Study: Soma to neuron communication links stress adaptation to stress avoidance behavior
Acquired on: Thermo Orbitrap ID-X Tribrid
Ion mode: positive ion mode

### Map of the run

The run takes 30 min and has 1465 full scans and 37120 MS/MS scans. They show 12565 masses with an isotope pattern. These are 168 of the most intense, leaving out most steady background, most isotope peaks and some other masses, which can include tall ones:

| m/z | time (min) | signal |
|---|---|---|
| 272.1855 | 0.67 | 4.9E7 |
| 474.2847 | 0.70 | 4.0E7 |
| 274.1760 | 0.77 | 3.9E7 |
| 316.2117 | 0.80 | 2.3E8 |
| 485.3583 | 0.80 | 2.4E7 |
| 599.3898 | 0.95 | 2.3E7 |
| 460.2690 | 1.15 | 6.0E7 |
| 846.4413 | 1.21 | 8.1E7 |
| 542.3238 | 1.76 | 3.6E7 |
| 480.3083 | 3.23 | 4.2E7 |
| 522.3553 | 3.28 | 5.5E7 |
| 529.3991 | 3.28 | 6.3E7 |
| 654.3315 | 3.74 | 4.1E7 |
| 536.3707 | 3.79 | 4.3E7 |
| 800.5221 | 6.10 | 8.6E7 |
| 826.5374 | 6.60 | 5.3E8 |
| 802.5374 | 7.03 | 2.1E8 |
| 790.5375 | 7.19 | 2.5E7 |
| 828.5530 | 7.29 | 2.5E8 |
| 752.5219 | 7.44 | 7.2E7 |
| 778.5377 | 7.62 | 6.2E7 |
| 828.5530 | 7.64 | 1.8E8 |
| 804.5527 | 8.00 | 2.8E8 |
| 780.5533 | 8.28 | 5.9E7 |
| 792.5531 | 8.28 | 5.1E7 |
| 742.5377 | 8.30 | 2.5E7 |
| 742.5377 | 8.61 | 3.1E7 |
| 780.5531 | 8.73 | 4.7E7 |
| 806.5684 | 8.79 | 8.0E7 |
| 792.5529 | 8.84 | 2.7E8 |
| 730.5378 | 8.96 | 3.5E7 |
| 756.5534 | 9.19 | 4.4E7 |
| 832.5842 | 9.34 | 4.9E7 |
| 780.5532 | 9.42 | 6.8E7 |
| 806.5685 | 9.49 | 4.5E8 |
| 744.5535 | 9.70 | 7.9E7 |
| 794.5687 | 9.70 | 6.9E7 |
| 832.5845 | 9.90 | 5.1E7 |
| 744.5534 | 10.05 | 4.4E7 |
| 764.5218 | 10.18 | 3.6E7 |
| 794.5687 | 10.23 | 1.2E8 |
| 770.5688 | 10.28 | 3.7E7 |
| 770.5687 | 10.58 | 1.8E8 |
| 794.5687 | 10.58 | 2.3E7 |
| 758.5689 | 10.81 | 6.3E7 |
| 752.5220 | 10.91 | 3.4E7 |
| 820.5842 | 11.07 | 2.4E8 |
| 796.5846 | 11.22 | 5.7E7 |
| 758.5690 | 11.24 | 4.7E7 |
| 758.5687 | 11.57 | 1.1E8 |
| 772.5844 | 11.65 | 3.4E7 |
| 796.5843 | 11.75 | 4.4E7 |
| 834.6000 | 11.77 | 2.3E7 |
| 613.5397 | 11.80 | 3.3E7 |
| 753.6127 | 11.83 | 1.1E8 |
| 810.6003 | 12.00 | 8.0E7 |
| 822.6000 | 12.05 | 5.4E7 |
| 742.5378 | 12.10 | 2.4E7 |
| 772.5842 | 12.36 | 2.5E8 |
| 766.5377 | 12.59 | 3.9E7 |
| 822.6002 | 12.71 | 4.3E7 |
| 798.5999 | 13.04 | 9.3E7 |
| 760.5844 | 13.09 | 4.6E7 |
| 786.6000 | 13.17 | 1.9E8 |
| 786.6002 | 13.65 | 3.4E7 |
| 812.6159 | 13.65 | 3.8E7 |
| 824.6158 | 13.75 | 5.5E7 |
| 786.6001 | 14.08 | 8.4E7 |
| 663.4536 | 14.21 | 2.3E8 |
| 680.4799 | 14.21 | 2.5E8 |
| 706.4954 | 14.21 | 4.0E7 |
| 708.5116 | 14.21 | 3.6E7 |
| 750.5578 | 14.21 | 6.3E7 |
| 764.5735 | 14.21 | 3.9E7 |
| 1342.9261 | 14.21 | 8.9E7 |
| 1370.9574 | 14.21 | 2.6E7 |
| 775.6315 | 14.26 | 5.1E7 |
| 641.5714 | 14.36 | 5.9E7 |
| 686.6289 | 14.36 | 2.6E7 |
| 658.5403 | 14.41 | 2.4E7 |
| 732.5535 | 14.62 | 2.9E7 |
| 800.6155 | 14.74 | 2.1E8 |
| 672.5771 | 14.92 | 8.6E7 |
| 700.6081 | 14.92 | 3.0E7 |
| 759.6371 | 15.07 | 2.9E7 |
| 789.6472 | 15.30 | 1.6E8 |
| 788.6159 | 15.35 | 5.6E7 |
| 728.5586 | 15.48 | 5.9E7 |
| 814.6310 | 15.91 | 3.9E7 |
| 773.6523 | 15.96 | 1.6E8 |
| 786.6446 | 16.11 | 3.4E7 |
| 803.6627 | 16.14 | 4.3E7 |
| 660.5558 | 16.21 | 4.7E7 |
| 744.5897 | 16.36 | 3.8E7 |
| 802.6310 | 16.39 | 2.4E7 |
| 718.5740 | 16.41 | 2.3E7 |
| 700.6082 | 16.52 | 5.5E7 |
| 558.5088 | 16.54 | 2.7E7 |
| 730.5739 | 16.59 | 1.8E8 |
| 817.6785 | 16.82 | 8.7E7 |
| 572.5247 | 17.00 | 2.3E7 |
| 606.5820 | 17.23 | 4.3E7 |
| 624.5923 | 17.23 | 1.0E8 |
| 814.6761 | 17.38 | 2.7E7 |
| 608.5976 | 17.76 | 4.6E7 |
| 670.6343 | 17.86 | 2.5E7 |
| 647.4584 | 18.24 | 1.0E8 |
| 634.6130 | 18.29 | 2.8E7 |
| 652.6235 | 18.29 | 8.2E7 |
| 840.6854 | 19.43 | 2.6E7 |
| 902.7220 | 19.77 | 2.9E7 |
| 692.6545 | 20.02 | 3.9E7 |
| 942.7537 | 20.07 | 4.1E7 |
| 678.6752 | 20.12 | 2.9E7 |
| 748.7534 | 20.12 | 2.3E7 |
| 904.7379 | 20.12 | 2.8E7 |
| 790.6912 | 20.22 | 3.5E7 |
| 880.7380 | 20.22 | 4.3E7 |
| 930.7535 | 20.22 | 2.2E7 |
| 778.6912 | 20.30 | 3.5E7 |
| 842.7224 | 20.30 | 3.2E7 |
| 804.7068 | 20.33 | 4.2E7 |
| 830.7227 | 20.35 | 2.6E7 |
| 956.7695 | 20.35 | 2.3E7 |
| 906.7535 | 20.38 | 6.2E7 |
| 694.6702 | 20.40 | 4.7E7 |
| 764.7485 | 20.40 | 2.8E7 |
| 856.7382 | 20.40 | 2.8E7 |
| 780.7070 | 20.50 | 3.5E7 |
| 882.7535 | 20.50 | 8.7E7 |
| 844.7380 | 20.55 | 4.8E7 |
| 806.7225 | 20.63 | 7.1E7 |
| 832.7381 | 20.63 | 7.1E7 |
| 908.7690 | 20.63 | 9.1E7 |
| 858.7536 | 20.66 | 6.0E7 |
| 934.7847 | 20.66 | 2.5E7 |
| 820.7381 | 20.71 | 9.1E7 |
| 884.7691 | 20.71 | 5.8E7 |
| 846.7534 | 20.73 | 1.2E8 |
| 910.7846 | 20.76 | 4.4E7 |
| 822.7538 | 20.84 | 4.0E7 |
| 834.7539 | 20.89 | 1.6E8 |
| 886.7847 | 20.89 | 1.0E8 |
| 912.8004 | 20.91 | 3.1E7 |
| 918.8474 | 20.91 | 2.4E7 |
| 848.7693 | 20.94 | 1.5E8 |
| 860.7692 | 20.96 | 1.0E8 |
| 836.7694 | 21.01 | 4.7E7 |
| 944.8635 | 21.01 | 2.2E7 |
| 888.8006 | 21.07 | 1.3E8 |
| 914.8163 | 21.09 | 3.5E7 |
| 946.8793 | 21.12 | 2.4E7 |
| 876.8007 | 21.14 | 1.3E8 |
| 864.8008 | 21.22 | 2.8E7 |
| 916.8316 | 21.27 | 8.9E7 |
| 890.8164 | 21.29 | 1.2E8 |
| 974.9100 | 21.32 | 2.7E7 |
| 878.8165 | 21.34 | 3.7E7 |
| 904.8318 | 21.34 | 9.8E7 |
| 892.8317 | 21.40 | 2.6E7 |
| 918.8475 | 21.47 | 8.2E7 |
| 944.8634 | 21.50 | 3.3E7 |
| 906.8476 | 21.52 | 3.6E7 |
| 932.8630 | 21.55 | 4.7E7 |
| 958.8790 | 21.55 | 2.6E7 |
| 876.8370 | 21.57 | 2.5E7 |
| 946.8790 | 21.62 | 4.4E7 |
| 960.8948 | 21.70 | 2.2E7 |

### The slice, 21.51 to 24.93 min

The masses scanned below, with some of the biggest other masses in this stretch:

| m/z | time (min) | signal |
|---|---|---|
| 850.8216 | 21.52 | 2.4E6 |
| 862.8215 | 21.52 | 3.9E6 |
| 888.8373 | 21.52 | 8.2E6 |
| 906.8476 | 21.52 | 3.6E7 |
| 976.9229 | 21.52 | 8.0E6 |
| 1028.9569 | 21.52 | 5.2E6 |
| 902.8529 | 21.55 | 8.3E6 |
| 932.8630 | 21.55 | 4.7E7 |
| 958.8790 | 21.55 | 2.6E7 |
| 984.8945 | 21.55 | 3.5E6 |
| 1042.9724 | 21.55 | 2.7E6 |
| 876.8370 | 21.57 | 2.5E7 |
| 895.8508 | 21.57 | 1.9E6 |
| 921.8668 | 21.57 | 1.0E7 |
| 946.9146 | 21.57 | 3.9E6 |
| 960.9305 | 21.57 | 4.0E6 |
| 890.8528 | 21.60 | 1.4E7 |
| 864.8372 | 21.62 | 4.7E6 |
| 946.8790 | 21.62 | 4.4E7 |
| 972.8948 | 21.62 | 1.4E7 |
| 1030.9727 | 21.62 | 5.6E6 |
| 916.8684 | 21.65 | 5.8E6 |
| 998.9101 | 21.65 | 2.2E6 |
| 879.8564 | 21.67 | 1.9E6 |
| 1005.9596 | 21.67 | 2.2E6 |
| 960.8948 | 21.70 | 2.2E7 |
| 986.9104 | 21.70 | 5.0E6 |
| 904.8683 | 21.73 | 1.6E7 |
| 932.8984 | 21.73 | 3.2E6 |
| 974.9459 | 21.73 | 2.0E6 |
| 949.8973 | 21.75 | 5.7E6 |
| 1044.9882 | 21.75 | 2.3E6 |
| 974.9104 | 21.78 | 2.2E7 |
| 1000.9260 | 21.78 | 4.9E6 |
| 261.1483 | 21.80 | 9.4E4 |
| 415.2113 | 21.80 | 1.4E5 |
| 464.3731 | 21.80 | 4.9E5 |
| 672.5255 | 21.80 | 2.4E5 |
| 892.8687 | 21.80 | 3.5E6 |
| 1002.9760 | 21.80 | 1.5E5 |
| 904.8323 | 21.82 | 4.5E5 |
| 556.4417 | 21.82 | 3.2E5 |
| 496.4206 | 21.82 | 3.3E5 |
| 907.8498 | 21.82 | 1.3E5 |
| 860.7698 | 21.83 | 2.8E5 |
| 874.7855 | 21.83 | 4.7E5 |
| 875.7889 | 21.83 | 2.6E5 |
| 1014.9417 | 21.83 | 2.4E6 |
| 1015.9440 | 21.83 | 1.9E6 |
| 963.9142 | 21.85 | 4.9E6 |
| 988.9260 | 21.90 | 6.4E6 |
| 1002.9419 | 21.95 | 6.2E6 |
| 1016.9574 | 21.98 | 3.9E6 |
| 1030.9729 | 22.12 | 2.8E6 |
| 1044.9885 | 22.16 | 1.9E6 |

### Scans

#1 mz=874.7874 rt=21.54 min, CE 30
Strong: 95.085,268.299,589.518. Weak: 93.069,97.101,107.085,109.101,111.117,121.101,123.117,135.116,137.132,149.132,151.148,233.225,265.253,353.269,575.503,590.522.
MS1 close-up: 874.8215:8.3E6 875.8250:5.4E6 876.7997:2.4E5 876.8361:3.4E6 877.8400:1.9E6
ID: Best ion formula, uncertain: C55H104NO6+.
Peak formulas, by exact mass:
589.518 C38H69O4+
575.503 C37H67O4+
268.299 C18H38N+
265.253 C18H33O+
149.132 C11H17+
135.116 C10H15+
121.101 C9H13+
109.101 C8H13+
97.101 C7H13+
95.085 C7H11+

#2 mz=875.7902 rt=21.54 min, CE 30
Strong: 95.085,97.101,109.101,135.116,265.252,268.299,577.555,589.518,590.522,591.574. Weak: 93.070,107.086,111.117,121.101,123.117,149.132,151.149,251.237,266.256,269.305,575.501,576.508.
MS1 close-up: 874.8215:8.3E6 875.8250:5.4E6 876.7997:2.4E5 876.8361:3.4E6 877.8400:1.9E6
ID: Ion formula C55H104NO6+; adduct and structure open. The selected precursor is its M+1 isotope peak. (p = 0.91) The spectrum may be mixed.

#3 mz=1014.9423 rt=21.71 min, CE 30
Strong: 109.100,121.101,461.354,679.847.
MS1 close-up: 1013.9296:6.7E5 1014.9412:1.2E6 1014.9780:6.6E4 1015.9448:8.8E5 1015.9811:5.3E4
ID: Best ion formula, uncertain: C65H124NO6+.
Peak formulas, by exact mass:
121.101 C9H13+
109.100 C8H13+

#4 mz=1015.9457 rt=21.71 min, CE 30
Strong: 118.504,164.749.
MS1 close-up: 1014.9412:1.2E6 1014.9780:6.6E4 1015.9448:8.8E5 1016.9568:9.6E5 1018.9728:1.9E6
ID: Ion formula C65H124NO6+; adduct and structure open. The selected precursor is its M+1 isotope peak.

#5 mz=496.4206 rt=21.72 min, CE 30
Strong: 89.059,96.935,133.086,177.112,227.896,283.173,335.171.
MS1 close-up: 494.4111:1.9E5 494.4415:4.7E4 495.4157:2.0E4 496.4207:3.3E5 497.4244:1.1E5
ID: Ion C26H58NO7+, likely [M+NH4]+ of C26H54O7; structure open. (p = 0.90)

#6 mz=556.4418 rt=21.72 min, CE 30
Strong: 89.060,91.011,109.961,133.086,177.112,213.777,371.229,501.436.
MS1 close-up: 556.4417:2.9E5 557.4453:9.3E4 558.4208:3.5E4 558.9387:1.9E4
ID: [M+NH4]+ of C28H58O9; probably Octaethylene glycol monododecyl ether, CCCCCCCCCCCCOCCOCCOCCOCCOCCOCCOCCOCCO or a near isomer. (p = 0.74). Likely class: Organooxygen compounds.
Peak formulas, by exact mass:
177.112 C8H17O4+
133.086 C6H13O3+
89.060 C4H9O2+

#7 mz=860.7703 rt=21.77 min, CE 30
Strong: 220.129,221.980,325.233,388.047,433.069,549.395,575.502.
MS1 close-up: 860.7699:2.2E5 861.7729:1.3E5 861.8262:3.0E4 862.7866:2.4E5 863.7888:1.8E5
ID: [M+NH4]+ of TG 51:3, C54H98O6 (rule-based lipid annotation).
Peak formulas, by exact mass:
575.502 C37H67O4+

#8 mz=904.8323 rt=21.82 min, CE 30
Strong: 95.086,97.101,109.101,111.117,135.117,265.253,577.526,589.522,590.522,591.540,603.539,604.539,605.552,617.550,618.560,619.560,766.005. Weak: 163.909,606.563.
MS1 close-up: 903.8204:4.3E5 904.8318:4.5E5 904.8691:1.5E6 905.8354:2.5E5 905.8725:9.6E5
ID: Ion formula C57H110NO6+; adduct and structure open. The spectrum may be mixed.

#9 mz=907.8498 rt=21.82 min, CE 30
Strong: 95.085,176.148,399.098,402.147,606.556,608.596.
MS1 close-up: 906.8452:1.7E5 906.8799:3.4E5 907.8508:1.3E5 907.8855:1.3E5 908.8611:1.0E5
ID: Best ion formula, uncertain: C57H112NO6+. The selected precursor is its M+1 isotope peak. (p = 0.89) The spectrum may be mixed.

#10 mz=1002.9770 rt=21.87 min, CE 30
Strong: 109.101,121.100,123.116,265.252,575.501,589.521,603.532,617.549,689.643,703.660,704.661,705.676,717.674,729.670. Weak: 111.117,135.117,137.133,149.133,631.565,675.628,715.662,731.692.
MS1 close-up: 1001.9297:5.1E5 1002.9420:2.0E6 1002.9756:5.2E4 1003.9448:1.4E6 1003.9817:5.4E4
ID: Fragments with one fitting formula: 149.133 C11H17+, 135.117 C10H15+, 123.116 C9H15+, 111.117 C8H15+, 109.101 C8H13+. The spectrum may be mixed.

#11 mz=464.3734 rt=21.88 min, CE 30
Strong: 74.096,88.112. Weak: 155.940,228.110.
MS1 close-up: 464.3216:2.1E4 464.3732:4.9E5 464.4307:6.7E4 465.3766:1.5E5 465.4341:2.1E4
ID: Ion formula C28H50NO4+; adduct and structure open. (p = 0.94).
Peak formulas, by exact mass:
88.112 C5H14N+
74.096 C4H12N+

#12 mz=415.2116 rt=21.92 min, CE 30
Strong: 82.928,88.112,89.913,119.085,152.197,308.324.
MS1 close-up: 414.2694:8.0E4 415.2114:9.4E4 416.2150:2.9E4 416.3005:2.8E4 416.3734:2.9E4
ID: Best ion formula, uncertain: C24H31O6+. This scan alone may not settle the call. (p = 0.88).
Peak formulas, by exact mass:
119.085 C9H11+
Ranked candidates:
21% Schizandrin, COc1cc2c(c(OC)c1OC)-c1c(cc(OC)c(OC)c1OC)CC(C)(O)C(C)C2 as [M+H-H2O]+
3% CCc1ccc(C2OC3COC(c4ccc(CC)cc4)OC3C(C(O)CO)O2)cc1 as [M+H]+
76% something else

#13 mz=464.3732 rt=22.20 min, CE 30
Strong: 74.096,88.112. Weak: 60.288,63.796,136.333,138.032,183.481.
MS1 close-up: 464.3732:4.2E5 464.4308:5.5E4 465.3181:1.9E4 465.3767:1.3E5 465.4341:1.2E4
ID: Ion formula C28H50NO4+; adduct and structure open. (p = 0.93).
Peak formulas, by exact mass:
88.112 C5H14N+
74.096 C4H12N+

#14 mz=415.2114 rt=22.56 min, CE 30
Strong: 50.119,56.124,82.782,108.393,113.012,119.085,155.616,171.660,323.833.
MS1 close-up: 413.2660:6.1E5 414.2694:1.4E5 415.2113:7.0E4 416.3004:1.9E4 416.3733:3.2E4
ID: Ion formula C24H31O6+; adduct and structure open. Some main peaks are unassigned, so the spectrum may be mixed.

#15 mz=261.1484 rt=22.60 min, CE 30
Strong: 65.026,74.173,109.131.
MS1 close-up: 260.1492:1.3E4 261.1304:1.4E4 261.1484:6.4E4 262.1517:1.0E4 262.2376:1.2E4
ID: Ion formula C16H21O3+; adduct and structure open. This ion alone may not settle the call. Some main peaks are unassigned, so the spectrum may be mixed.

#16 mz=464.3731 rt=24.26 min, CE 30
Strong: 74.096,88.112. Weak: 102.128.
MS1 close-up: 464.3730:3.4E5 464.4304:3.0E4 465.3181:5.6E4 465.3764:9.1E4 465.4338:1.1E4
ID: Best ion formula, uncertain: C28H50NO4+. (p = 0.75).
Peak formulas, by exact mass:
88.112 C5H14N+
74.096 C4H12N+

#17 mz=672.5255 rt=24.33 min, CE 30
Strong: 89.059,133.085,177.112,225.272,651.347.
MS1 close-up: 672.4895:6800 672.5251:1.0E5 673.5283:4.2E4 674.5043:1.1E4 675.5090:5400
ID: Tentatively CCCCCCCCCCCCCCOCCOCCOCCOCCOCCOCCOCCOCCOCCOCCO or a related isomer (C34H70O11, [M+NH4]+). (p = 0.51).
Peak formulas, by exact mass:
177.112 C8H17O4+
133.085 C6H13O3+
89.059 C4H9O2+
Ranked candidates for C34H70O11 [M+NH4]+:
37% CCCCCCCCCCCCCCOCCOCCOCCOCCOCCOCCOCCOCCOCCOCCO
63% something else

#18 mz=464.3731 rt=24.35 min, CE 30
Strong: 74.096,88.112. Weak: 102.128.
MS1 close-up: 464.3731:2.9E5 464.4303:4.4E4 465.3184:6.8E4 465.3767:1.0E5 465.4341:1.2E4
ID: Best ion formula, uncertain: C28H50NO4+. (p = 0.85).
Peak formulas, by exact mass:
88.112 C5H14N+
74.096 C4H12N+

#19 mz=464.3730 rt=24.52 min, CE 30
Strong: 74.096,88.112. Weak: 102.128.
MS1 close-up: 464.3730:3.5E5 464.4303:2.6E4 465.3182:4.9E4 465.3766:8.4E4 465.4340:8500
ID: Best ion formula, uncertain: C28H50NO4+. (p = 0.75).
Peak formulas, by exact mass:
88.112 C5H14N+
74.096 C4H12N+

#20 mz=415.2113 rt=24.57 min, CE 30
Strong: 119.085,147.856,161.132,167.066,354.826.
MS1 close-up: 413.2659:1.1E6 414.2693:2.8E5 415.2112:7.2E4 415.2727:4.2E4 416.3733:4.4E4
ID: Ion formula C24H31O6+; adduct and structure open. (p = 0.98).
Peak formulas, by exact mass:
161.132 C12H17+
119.085 C9H11+

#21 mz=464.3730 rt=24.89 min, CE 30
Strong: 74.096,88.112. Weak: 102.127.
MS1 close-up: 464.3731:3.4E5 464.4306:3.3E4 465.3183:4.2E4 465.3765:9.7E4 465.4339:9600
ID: Best ion formula, uncertain: C28H50NO4+. (p = 0.85).
Peak formulas, by exact mass:
88.112 C5H14N+
74.096 C4H12N+

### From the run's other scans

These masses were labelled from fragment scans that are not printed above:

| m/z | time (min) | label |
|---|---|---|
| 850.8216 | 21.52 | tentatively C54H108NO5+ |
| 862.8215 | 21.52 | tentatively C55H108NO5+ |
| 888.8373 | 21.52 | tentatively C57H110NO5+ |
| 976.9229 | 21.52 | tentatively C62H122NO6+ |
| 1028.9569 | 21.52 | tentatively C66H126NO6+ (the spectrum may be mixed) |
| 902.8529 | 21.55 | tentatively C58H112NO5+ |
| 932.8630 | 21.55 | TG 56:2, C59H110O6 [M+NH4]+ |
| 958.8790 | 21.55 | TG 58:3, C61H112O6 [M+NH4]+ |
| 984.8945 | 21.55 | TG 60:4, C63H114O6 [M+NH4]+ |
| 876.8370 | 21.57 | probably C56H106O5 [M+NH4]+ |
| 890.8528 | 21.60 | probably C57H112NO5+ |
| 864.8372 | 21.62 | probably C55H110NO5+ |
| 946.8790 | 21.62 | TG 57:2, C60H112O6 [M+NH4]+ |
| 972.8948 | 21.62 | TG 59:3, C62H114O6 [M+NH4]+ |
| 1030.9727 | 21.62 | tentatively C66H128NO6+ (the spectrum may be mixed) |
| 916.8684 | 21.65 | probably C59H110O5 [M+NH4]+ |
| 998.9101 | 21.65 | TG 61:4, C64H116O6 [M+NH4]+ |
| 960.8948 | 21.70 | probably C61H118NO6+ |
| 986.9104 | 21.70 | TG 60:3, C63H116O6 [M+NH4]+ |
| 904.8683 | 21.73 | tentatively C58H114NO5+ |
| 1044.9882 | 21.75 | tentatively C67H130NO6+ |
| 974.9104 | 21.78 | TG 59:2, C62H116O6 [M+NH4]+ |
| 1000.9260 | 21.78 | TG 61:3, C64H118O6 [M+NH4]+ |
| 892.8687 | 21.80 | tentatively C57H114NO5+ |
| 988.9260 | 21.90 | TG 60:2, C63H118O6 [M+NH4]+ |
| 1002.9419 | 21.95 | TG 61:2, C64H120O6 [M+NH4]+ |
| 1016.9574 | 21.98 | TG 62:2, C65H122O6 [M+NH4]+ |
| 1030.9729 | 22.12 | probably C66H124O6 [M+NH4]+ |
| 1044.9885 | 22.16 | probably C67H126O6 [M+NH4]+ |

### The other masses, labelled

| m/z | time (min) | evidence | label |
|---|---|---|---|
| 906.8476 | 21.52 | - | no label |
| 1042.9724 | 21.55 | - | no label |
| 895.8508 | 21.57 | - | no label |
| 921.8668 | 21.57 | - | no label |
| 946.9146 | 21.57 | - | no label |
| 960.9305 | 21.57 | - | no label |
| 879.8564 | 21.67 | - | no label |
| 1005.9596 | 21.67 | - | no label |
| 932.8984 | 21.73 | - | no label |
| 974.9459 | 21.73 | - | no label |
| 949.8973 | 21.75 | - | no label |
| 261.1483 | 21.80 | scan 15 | probably C16H21O3+ (the spectrum may be mixed) |
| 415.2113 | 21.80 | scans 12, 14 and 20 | tentatively C24H31O6+ |
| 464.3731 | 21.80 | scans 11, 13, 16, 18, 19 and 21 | C28H50NO4+ |
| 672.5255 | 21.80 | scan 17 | tentatively CCCCCCCCCCCCCCOCCOCCOCCOCCOCCOCCOCCOCCOCCOCCO or an isomer, C34H70O11 [M+NH4]+, usually a lab contaminant |
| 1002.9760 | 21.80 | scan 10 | no label |
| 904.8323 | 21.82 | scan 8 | probably C57H110NO6+ (the spectrum may be mixed) |
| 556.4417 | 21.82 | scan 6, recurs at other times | likely Octaethylene glycol monododecyl ether or an isomer, C28H58O9 [M+NH4]+, usually a lab contaminant (perhaps background, or a peak's tail) |
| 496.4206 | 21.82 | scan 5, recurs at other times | probably C26H54O7 [M+NH4]+ (perhaps background, or a peak's tail) |
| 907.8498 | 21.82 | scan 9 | perhaps an isotope peak of C57H112NO6+ |
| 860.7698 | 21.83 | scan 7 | TG 51:3, C54H98O6 [M+NH4]+ |
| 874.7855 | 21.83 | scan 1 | tentatively C55H104NO6+ |
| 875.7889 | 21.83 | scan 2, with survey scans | probably an isotope peak of 874.7855 |
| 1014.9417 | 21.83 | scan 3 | tentatively C65H124NO6+ |
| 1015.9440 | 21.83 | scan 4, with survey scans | probably an isotope peak of 1014.9417 |
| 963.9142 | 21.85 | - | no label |